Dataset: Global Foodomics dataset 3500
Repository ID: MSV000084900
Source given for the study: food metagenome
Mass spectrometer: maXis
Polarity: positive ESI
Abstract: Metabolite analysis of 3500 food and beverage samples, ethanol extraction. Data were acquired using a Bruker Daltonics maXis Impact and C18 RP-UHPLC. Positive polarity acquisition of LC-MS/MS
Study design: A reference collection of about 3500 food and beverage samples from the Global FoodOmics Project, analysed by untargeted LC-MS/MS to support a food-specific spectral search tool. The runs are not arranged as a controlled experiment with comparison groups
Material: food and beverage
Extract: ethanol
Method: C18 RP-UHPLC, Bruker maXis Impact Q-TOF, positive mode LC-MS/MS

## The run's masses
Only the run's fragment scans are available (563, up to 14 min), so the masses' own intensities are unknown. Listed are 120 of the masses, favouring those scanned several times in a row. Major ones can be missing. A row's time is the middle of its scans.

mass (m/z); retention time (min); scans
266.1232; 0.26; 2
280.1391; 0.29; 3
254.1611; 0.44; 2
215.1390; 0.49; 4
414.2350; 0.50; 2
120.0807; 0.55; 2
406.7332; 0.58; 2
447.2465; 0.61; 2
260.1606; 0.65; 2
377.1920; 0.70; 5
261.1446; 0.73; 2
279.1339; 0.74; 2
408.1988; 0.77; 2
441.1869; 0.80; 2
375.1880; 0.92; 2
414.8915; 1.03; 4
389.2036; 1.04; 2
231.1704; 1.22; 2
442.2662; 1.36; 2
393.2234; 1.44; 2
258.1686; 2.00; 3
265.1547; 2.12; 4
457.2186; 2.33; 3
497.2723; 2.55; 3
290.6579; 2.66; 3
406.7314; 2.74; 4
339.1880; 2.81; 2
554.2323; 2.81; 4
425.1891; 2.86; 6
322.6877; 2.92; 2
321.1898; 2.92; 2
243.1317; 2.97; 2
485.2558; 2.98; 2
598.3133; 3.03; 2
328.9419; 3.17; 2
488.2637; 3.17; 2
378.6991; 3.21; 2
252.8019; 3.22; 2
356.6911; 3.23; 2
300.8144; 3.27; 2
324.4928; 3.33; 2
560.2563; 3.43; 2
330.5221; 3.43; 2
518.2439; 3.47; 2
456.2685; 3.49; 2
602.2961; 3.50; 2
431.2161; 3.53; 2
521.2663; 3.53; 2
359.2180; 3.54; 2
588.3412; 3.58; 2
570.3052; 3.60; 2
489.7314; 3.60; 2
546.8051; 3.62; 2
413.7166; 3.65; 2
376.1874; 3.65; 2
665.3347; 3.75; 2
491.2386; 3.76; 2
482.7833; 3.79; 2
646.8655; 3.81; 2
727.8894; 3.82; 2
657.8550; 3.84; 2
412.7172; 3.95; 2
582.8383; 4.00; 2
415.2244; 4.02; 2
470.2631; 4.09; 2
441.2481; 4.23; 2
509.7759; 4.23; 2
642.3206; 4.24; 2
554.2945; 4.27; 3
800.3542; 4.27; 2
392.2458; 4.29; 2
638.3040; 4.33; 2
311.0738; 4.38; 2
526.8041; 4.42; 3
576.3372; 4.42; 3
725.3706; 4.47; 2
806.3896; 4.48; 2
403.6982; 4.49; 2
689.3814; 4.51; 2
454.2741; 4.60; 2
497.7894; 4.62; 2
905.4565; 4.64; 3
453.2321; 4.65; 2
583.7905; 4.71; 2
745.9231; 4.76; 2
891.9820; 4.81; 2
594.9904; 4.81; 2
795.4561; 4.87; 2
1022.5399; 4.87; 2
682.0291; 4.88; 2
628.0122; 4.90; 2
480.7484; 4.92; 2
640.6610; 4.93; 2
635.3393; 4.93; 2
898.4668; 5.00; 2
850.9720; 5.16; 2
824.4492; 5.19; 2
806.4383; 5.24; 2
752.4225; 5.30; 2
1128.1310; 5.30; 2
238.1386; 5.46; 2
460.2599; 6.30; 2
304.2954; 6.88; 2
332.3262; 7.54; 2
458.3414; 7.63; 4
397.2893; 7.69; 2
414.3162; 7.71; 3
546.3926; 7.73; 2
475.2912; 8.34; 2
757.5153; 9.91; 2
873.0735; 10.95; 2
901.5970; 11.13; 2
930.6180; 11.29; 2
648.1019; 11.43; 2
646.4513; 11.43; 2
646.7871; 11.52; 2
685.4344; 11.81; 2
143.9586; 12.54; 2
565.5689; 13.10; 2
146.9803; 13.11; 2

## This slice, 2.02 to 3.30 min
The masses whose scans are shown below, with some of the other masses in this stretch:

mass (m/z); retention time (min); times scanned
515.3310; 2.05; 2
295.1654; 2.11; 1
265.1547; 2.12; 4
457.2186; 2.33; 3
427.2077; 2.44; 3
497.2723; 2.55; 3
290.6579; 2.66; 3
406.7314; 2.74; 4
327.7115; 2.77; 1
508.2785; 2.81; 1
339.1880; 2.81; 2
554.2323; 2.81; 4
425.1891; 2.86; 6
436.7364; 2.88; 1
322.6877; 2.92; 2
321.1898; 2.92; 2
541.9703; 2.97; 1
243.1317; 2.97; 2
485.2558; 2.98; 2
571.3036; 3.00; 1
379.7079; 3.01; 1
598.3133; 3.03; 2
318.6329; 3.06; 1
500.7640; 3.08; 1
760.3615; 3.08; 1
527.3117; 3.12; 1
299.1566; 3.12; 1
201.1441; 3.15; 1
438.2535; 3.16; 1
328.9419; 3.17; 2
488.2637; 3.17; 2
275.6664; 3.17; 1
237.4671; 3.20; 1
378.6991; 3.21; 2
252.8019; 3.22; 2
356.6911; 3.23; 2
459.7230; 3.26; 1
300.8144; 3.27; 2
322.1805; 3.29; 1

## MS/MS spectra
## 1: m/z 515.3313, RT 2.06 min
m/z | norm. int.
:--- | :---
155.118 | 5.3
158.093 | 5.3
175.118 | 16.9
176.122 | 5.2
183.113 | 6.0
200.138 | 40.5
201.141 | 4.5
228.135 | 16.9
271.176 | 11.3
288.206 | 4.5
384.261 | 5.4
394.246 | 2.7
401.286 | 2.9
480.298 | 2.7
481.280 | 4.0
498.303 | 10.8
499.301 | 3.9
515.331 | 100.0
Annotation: Ion C22H43N8O6+, likely [M+H]+ of C22H42N8O6; structure open. Confidence 0.97.
Peak assignments: 515.331: C22H43N8O6+ (precursor); 499.301: C21H39N8O6+; 498.303: C22H40N7O6+; 401.286: C18H37N6O4+; 384.261: C18H34N5O4+; 288.206: C17H26N3O+; 271.176: C12H23N4O3+; 228.135: C10H18N3O3+; 183.113: C9H15N2O2+; 175.118: C6H15N4O2+; 158.093: C6H12N3O2+; 155.118: C8H15N2O+

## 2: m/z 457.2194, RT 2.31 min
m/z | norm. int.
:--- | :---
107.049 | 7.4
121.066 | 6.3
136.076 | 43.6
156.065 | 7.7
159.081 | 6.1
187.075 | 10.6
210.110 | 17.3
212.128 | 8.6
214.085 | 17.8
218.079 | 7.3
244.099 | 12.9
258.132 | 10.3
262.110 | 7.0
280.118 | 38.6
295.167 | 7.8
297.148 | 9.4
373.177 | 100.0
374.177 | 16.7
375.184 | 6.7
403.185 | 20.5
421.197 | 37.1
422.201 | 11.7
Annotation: Ion C21H33N2O9+, likely [M+H]+ of C21H32N2O9; structure open. Confidence 0.90.
Peak assignments: 421.197: C21H29N2O7+; 403.185: C21H27N2O6+; 373.177: C20H25N2O5+; 297.148: C19H21O3+; 280.118: C14H18NO5+; 244.099: C17H12N2+•; 214.085: C10H14O5+•; 212.128: C11H18NO3+; 187.075: C12H11O2+; 156.065: C7H10NO3+; 136.076: C8H10NO+; 121.066: C8H9O+; 107.049: C7H7O+

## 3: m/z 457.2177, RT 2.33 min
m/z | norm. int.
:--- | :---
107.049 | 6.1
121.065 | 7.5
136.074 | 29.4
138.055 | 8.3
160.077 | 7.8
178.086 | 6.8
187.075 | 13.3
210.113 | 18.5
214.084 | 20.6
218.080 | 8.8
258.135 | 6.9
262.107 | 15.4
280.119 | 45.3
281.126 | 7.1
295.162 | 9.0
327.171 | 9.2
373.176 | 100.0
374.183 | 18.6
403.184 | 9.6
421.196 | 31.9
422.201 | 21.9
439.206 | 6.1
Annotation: Ion C21H33N2O9+, likely [M+H]+ of C21H32N2O9; structure open. Confidence 0.90.
Peak assignments: 439.206: C21H31N2O8+; 421.196: C21H29N2O7+; 373.176: C20H25N2O5+; 327.171: C19H23N2O3+; 280.119: C14H18NO5+; 262.107: C14H16NO4+; 258.135: C12H20NO5+; 218.080: C12H12NO3+; 214.084: C10H14O5+•; 210.113: C11H16NO3+; 187.075: C12H11O2+; 178.086: C10H12NO2+; 138.055: C7H8NO2+; 121.065: C8H9O+; 107.049: C7H7O+

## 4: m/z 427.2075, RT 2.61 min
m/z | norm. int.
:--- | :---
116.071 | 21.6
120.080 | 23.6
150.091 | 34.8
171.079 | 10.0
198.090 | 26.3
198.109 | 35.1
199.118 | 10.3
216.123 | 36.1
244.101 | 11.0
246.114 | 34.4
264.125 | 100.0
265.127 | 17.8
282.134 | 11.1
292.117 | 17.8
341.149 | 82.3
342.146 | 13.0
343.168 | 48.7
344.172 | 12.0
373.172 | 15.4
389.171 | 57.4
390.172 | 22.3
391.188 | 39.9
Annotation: Ion C20H31N2O8+, likely [M+H]+ of C20H30N2O8; structure open. Confidence 0.95. Class: Carboxylic acids and derivatives.
Peak assignments: 391.188: C20H27N2O6+; 373.172: C17H27NO8+•; 341.149: C19H21N2O4+; 292.117: C15H18NO5+; 282.134: C14H20NO5+; 264.125: C17H16N2O+•; 246.114: C17H14N2+•; 244.101: C7H18NO8+; 216.123: C10H18NO4+; 198.090: C13H12NO+; 150.091: C9H12NO+; 120.080: C8H10N+; 116.071: C5H10NO2+
Candidates for C20H30N2O8 [M+H]+, with the chance of each: CC(C)C(NC(=O)C(Cc1ccccc1)NCC(=O)C(O)C(O)C(O)CO)C(=O)O (in silico), p=0.11; other, p=0.89

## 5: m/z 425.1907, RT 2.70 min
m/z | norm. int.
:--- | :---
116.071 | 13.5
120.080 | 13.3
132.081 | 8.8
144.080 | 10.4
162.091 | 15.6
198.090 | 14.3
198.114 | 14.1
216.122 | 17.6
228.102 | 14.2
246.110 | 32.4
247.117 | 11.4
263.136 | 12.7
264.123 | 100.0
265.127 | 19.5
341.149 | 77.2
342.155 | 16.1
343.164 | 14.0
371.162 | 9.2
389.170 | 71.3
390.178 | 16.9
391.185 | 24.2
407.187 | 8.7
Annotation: Ion C20H29N2O8+, likely [M+H]+ of C20H28N2O8; structure open. Confidence 0.97.
Peak assignments: 390.178: C20H26N2O6+•; 389.170: C20H25N2O6+; 371.162: C20H23N2O5+; 343.164: C19H23N2O4+; 341.149: C19H21N2O4+; 264.123: C14H18NO4+; 247.117: C11H19O6+; 228.102: C14H14NO2+; 216.122: C10H18NO4+; 198.114: C10H16NO3+; 198.090: C13H12NO+; 162.091: C10H12NO+; 144.080: C10H10N+; 132.081: C9H10N+; 116.071: C5H10NO2+
Candidates for C20H28N2O8 [M+H]+, with the chance of each: O=C(CNC(Cc1ccccc1)C(=O)N1CCCC1C(=O)O)C(O)C(O)C(O)CO (in silico), p=0.19; O=C(O)C1CCCN1C(=O)C(Cc1ccccc1)NCC1(O)OC(CO)C(O)C1O (in silico), p=0.04; other, p=0.77

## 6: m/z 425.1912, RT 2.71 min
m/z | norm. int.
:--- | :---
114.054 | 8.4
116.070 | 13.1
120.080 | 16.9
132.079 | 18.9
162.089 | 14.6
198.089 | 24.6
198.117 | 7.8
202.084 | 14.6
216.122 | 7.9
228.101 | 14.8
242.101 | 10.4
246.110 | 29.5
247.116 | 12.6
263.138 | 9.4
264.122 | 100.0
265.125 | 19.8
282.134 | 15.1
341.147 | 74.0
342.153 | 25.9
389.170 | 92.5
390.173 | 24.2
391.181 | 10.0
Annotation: Ion C20H29N2O8+, likely [M+H]+ of C20H28N2O8; structure open. Confidence 0.98.
Peak assignments: 389.170: C20H25N2O6+; 282.134: C14H20NO5+; 264.122: C14H18NO4+; 263.138: C14H19N2O3+; 242.101: C11H16NO5+; 228.101: C14H14NO2+; 216.122: C10H18NO4+; 198.089: C10H14O4+•; 116.070: C5H10NO2+
Candidates for C20H28N2O8 [M+H]+, with the chance of each: O=C(CNC(Cc1ccccc1)C(=O)N1CCCC1C(=O)O)C(O)C(O)C(O)CO (in silico), p=0.19; O=C(O)C1CCCN1C(=O)C(Cc1ccccc1)NCC1(O)OC(CO)C(O)C1O (in silico), p=0.04; other, p=0.77

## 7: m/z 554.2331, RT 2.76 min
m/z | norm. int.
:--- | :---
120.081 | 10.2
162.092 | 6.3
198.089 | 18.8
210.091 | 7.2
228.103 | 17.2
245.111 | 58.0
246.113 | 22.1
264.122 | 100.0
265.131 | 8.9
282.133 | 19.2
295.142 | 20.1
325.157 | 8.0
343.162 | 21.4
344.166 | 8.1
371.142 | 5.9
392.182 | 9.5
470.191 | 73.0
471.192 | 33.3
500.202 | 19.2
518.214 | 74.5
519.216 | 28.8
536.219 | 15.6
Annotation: Ion C27H30F2N7O4+; neutral C27H29F2N7O4, RDBE 16; structure open.
Peak assignments: 536.219: C27H28F2N7O3+; 518.214: C27H26F2N7O2+; 500.202: C27H24F2N7O+; 471.192: C26H24FN6O2+; 282.133: C7H17FN7O4+; 265.131: C9H18FN4O4+; 245.111: C8H15N5O4+•; 162.092: C7H13FNO2+; 120.081: C8H10N+

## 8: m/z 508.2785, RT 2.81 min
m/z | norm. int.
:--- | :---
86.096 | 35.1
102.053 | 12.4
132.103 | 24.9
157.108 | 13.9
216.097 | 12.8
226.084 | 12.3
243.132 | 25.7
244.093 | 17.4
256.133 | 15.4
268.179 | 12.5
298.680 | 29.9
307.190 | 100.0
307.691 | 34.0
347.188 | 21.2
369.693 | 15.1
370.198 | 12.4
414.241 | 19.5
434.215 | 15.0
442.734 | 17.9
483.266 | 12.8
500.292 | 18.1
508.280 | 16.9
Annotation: Low-mass fragments fit 157.108 C6H13N4O+, 86.096 C5H12N+. Possible markers: 86.096 (leucine or isoleucine immonium).

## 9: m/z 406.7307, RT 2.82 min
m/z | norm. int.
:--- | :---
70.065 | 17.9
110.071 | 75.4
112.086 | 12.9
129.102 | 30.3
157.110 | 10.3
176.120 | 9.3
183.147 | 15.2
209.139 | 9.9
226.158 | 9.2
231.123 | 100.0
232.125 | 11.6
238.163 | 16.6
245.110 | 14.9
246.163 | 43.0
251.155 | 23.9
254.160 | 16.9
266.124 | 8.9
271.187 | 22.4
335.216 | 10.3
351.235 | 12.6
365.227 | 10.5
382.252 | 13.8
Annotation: Low-mass fragments fit 110.071 C5H8N3+, 70.065 C4H8N+. Possible markers: 110.071 (histidine immonium), 70.065 (proline immonium).

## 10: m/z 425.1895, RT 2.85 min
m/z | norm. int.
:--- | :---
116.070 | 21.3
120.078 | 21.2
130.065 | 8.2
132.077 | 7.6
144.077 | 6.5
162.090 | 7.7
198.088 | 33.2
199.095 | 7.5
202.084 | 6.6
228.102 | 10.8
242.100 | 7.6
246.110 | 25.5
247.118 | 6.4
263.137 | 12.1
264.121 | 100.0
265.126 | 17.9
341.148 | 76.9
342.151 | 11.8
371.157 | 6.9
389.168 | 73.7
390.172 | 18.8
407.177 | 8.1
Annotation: Ion C20H29N2O8+, likely [M+H]+ of C20H28N2O8; structure open. Confidence 0.92. Class: Carboxylic acids and derivatives.
Peak assignments: 341.148: C19H21N2O4+; 264.121: C14H18NO4+; 247.118: C11H19O6+; 228.102: C14H14NO2+; 198.088: C10H14O4+•; 130.065: C9H8N+; 116.070: C5H10NO2+
Candidates for C20H28N2O8 [M+H]+, with the chance of each: O=C(CNC(Cc1ccccc1)C(=O)N1CCCC1C(=O)O)C(O)C(O)C(O)CO (in silico), p=0.13; O=C(O)C1CCCN1C(=O)C(Cc1ccccc1)NCC1(O)OC(CO)C(O)C1O (in silico), p=0.04; other, p=0.83

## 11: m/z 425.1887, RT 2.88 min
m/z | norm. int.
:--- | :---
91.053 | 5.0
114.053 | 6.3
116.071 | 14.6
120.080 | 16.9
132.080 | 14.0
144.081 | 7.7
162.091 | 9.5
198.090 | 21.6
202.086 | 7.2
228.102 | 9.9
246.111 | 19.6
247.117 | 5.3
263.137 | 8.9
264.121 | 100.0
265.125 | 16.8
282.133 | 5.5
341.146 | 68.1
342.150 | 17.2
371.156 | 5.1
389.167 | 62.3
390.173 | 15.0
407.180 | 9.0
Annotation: Ion C20H29N2O8+, likely [M+H]+ of C20H28N2O8; structure open. Confidence 0.99. Class: Carboxylic acids and derivatives.
Peak assignments: 407.180: C20H27N2O7+; 341.146: C16H23NO7+•; 282.133: C14H20NO5+; 264.121: C14H18NO4+; 228.102: C14H14NO2+; 202.086: C12H12NO2+; 198.090: C13H12NO+; 162.091: C10H12NO+; 144.081: C10H10N+; 120.080: C8H10N+; 116.071: C5H10NO2+
Candidates for C20H28N2O8 [M+H]+, with the chance of each: O=C(CNC(Cc1ccccc1)C(=O)N1CCCC1C(=O)O)C(O)C(O)C(O)CO (in silico), p=0.19; O=C(O)C1CCCN1C(=O)C(Cc1ccccc1)NCC1(O)OC(CO)C(O)C1O (in silico), p=0.04; other, p=0.77

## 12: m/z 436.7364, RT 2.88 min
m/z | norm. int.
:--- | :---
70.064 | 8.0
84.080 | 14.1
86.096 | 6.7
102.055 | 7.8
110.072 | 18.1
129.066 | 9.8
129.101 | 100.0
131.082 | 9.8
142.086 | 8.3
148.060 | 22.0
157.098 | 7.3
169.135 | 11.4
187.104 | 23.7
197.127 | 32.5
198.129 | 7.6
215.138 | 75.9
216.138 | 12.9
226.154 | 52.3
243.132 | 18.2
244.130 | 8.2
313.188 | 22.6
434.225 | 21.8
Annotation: Low-mass fragments fit 142.086 C7H12NO2+, 102.055 C4H8NO2+, 86.096 C5H12N+, 84.080 C5H10N+.

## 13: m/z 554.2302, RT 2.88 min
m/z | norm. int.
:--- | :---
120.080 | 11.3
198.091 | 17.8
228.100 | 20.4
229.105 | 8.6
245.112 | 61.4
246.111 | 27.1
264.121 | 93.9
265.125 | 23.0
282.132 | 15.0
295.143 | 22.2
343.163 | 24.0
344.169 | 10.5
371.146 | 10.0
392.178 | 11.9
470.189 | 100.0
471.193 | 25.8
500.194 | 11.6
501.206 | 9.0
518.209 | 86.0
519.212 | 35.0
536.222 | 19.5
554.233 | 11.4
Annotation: Formula candidates: C29H33FN3O7+ 0.10. Neutral losses: 2 H2O to 518.209, C6H10O5 to 392.178. Low-mass fragments fit 120.080 C8H10N+.

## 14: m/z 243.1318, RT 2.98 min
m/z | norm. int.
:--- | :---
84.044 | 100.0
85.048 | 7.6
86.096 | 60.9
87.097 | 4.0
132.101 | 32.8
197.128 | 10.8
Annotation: Ion C11H19N2O4+, likely [M+H]+ of C11H18N2O4; structure open. Confidence 0.85.
Peak assignments: 197.128: C10H17N2O2+; 86.096: C5H12N+; 84.044: C4H6NO+
Candidates for C11H18N2O4 [M+H]+, with the chance of each: Pyroglutamylleucine, CC(C)CC(NC(=O)C1CCC(=O)N1)C(=O)O, p=0.26; other, p=0.74

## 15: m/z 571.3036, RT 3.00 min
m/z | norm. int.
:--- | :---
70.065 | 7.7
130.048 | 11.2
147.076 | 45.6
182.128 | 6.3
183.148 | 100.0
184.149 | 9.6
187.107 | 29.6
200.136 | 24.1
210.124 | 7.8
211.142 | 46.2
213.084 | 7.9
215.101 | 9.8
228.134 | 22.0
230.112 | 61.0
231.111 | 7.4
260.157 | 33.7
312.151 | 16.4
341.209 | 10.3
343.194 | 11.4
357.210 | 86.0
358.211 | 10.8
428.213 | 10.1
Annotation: Low-mass fragments fit 147.076 C5H11N2O3+, 70.065 C4H8N+.

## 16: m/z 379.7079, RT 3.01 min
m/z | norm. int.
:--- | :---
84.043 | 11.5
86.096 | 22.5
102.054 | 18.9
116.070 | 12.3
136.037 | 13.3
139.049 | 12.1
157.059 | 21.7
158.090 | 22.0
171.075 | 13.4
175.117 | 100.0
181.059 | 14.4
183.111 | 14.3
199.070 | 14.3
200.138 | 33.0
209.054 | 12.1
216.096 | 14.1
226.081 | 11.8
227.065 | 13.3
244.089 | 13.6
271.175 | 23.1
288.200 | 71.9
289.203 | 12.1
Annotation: Low-mass fragments fit 139.049 C6H7N2O2+, 102.054 C4H8NO2+, 86.096 C5H12N+. Possible markers: 86.096 (leucine or isoleucine immonium).

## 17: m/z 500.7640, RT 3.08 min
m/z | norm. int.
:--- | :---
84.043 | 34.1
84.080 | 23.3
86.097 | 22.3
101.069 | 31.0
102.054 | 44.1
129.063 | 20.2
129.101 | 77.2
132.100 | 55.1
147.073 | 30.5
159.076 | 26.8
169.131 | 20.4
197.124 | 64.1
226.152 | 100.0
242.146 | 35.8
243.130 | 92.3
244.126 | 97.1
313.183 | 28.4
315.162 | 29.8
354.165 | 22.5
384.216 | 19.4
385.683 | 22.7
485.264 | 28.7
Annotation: Low-mass fragments fit 159.076 C6H11N2O3+, 86.097 C5H12N+, 84.080 C5H10N+. Possible markers: 86.097 (leucine or isoleucine immonium), 84.080 (lysine or pipecolate immonium).

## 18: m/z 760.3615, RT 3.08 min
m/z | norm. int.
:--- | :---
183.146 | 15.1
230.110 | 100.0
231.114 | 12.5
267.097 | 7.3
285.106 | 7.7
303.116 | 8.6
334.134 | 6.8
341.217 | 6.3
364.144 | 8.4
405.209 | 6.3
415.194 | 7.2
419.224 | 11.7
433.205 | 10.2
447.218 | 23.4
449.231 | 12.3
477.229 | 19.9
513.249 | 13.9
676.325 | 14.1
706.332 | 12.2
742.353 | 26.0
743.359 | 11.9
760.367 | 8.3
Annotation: Neutral losses: H2O to 742.353, 3 H2O to 706.332.

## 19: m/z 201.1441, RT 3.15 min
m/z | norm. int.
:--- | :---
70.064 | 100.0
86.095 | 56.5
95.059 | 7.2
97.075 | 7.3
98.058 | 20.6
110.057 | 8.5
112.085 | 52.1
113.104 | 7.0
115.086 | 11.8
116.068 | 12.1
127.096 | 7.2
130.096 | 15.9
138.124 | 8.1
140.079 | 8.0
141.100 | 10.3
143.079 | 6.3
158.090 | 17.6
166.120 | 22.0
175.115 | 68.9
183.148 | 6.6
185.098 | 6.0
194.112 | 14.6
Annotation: Unknown.

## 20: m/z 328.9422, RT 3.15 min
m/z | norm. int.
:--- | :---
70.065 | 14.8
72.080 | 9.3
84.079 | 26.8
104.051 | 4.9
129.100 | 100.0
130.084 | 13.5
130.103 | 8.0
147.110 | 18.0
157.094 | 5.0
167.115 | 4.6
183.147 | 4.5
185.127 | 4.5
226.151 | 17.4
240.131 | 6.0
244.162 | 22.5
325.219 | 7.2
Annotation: Low-mass fragments fit 72.080 C4H10N+, 70.065 C4H8N+.

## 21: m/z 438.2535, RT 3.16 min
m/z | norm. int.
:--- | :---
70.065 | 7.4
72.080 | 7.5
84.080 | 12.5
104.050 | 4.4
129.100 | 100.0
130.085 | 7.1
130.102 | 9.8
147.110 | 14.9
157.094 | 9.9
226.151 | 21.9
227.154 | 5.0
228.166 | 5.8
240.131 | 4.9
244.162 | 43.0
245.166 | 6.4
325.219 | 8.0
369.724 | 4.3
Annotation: Low-mass fragments fit 84.080 C5H10N+, 72.080 C4H10N+, 70.065 C4H8N+.

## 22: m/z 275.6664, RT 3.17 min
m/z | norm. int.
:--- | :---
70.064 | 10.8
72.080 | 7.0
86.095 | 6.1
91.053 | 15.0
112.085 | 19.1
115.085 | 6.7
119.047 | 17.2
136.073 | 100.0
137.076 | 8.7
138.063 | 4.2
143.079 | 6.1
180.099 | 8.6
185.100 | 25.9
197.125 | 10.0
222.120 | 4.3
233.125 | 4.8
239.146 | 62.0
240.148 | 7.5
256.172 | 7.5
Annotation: Low-mass fragments fit 72.080 C4H10N+, 70.064 C4H8N+.

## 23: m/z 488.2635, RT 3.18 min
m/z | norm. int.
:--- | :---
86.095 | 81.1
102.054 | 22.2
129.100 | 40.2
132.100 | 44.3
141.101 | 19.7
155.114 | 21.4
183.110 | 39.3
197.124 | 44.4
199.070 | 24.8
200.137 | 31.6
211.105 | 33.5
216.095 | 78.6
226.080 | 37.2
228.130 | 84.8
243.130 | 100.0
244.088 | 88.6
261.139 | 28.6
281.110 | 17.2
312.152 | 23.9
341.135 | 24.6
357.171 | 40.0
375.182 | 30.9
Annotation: No confident match or formula.

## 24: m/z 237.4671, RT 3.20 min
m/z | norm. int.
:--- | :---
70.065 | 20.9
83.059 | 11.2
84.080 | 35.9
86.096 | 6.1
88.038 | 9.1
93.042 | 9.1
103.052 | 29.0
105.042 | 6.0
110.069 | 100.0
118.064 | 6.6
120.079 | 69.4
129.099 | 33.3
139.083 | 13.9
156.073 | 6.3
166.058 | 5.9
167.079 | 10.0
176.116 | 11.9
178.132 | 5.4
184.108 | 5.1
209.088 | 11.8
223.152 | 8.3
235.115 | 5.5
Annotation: Not annotated.

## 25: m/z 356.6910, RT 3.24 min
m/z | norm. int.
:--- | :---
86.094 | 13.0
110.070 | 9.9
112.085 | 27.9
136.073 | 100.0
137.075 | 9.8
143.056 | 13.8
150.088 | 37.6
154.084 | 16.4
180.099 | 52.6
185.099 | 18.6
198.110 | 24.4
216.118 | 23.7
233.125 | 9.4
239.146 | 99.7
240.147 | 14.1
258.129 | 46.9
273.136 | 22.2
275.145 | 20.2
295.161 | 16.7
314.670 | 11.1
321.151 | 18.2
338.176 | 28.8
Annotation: Not annotated.

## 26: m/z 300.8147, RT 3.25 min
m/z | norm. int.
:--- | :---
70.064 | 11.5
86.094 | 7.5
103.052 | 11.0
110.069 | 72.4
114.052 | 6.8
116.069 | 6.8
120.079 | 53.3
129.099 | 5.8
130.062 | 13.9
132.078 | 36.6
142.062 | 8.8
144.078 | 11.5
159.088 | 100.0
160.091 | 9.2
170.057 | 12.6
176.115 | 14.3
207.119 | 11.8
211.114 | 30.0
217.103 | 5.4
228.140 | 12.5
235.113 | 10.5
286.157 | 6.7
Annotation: Low-mass fragments fit 70.064 C4H8N+.

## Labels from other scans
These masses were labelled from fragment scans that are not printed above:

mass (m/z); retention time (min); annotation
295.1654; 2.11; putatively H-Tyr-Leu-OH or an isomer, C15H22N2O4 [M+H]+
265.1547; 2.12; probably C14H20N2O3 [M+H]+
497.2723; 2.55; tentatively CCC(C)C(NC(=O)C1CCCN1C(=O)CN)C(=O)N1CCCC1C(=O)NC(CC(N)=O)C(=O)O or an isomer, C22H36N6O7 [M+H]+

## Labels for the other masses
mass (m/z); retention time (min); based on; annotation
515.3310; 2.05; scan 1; probably C22H42N8O6 [M+H]+
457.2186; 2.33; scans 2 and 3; probably C21H32N2O9 [M+H]+
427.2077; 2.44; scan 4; probably C20H30N2O8 [M+H]+
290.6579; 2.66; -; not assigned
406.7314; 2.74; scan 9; not assigned
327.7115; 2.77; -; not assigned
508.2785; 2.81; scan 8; not assigned
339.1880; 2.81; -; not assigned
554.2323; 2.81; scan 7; C27H30F2N7O4+
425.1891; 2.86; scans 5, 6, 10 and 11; probably C20H28N2O8 [M+H]+
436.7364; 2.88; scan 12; not assigned
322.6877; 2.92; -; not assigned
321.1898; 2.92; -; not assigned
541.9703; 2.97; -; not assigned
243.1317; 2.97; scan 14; probably C11H18N2O4 [M+H]+
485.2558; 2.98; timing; probably [2M+H]+ of the molecule that gives 243.1317 (C11H18N2O4)
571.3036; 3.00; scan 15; not assigned
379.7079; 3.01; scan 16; not assigned
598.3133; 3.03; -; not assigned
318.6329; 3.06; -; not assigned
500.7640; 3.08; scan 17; not assigned
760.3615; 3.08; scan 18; not assigned
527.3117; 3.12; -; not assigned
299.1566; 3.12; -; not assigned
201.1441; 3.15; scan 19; not assigned
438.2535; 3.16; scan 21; not assigned
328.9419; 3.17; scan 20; not assigned
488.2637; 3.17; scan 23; not assigned
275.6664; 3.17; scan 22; not assigned
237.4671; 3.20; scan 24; not assigned
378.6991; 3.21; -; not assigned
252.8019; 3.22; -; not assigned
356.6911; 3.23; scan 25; not assigned
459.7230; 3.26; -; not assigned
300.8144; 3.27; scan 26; not assigned
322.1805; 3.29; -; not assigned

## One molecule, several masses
- At 2.97 min, 2 masses probably come from one molecule, C11H18N2O4: 243.1317 [M+H]+ and 485.2558 [2M+H]+.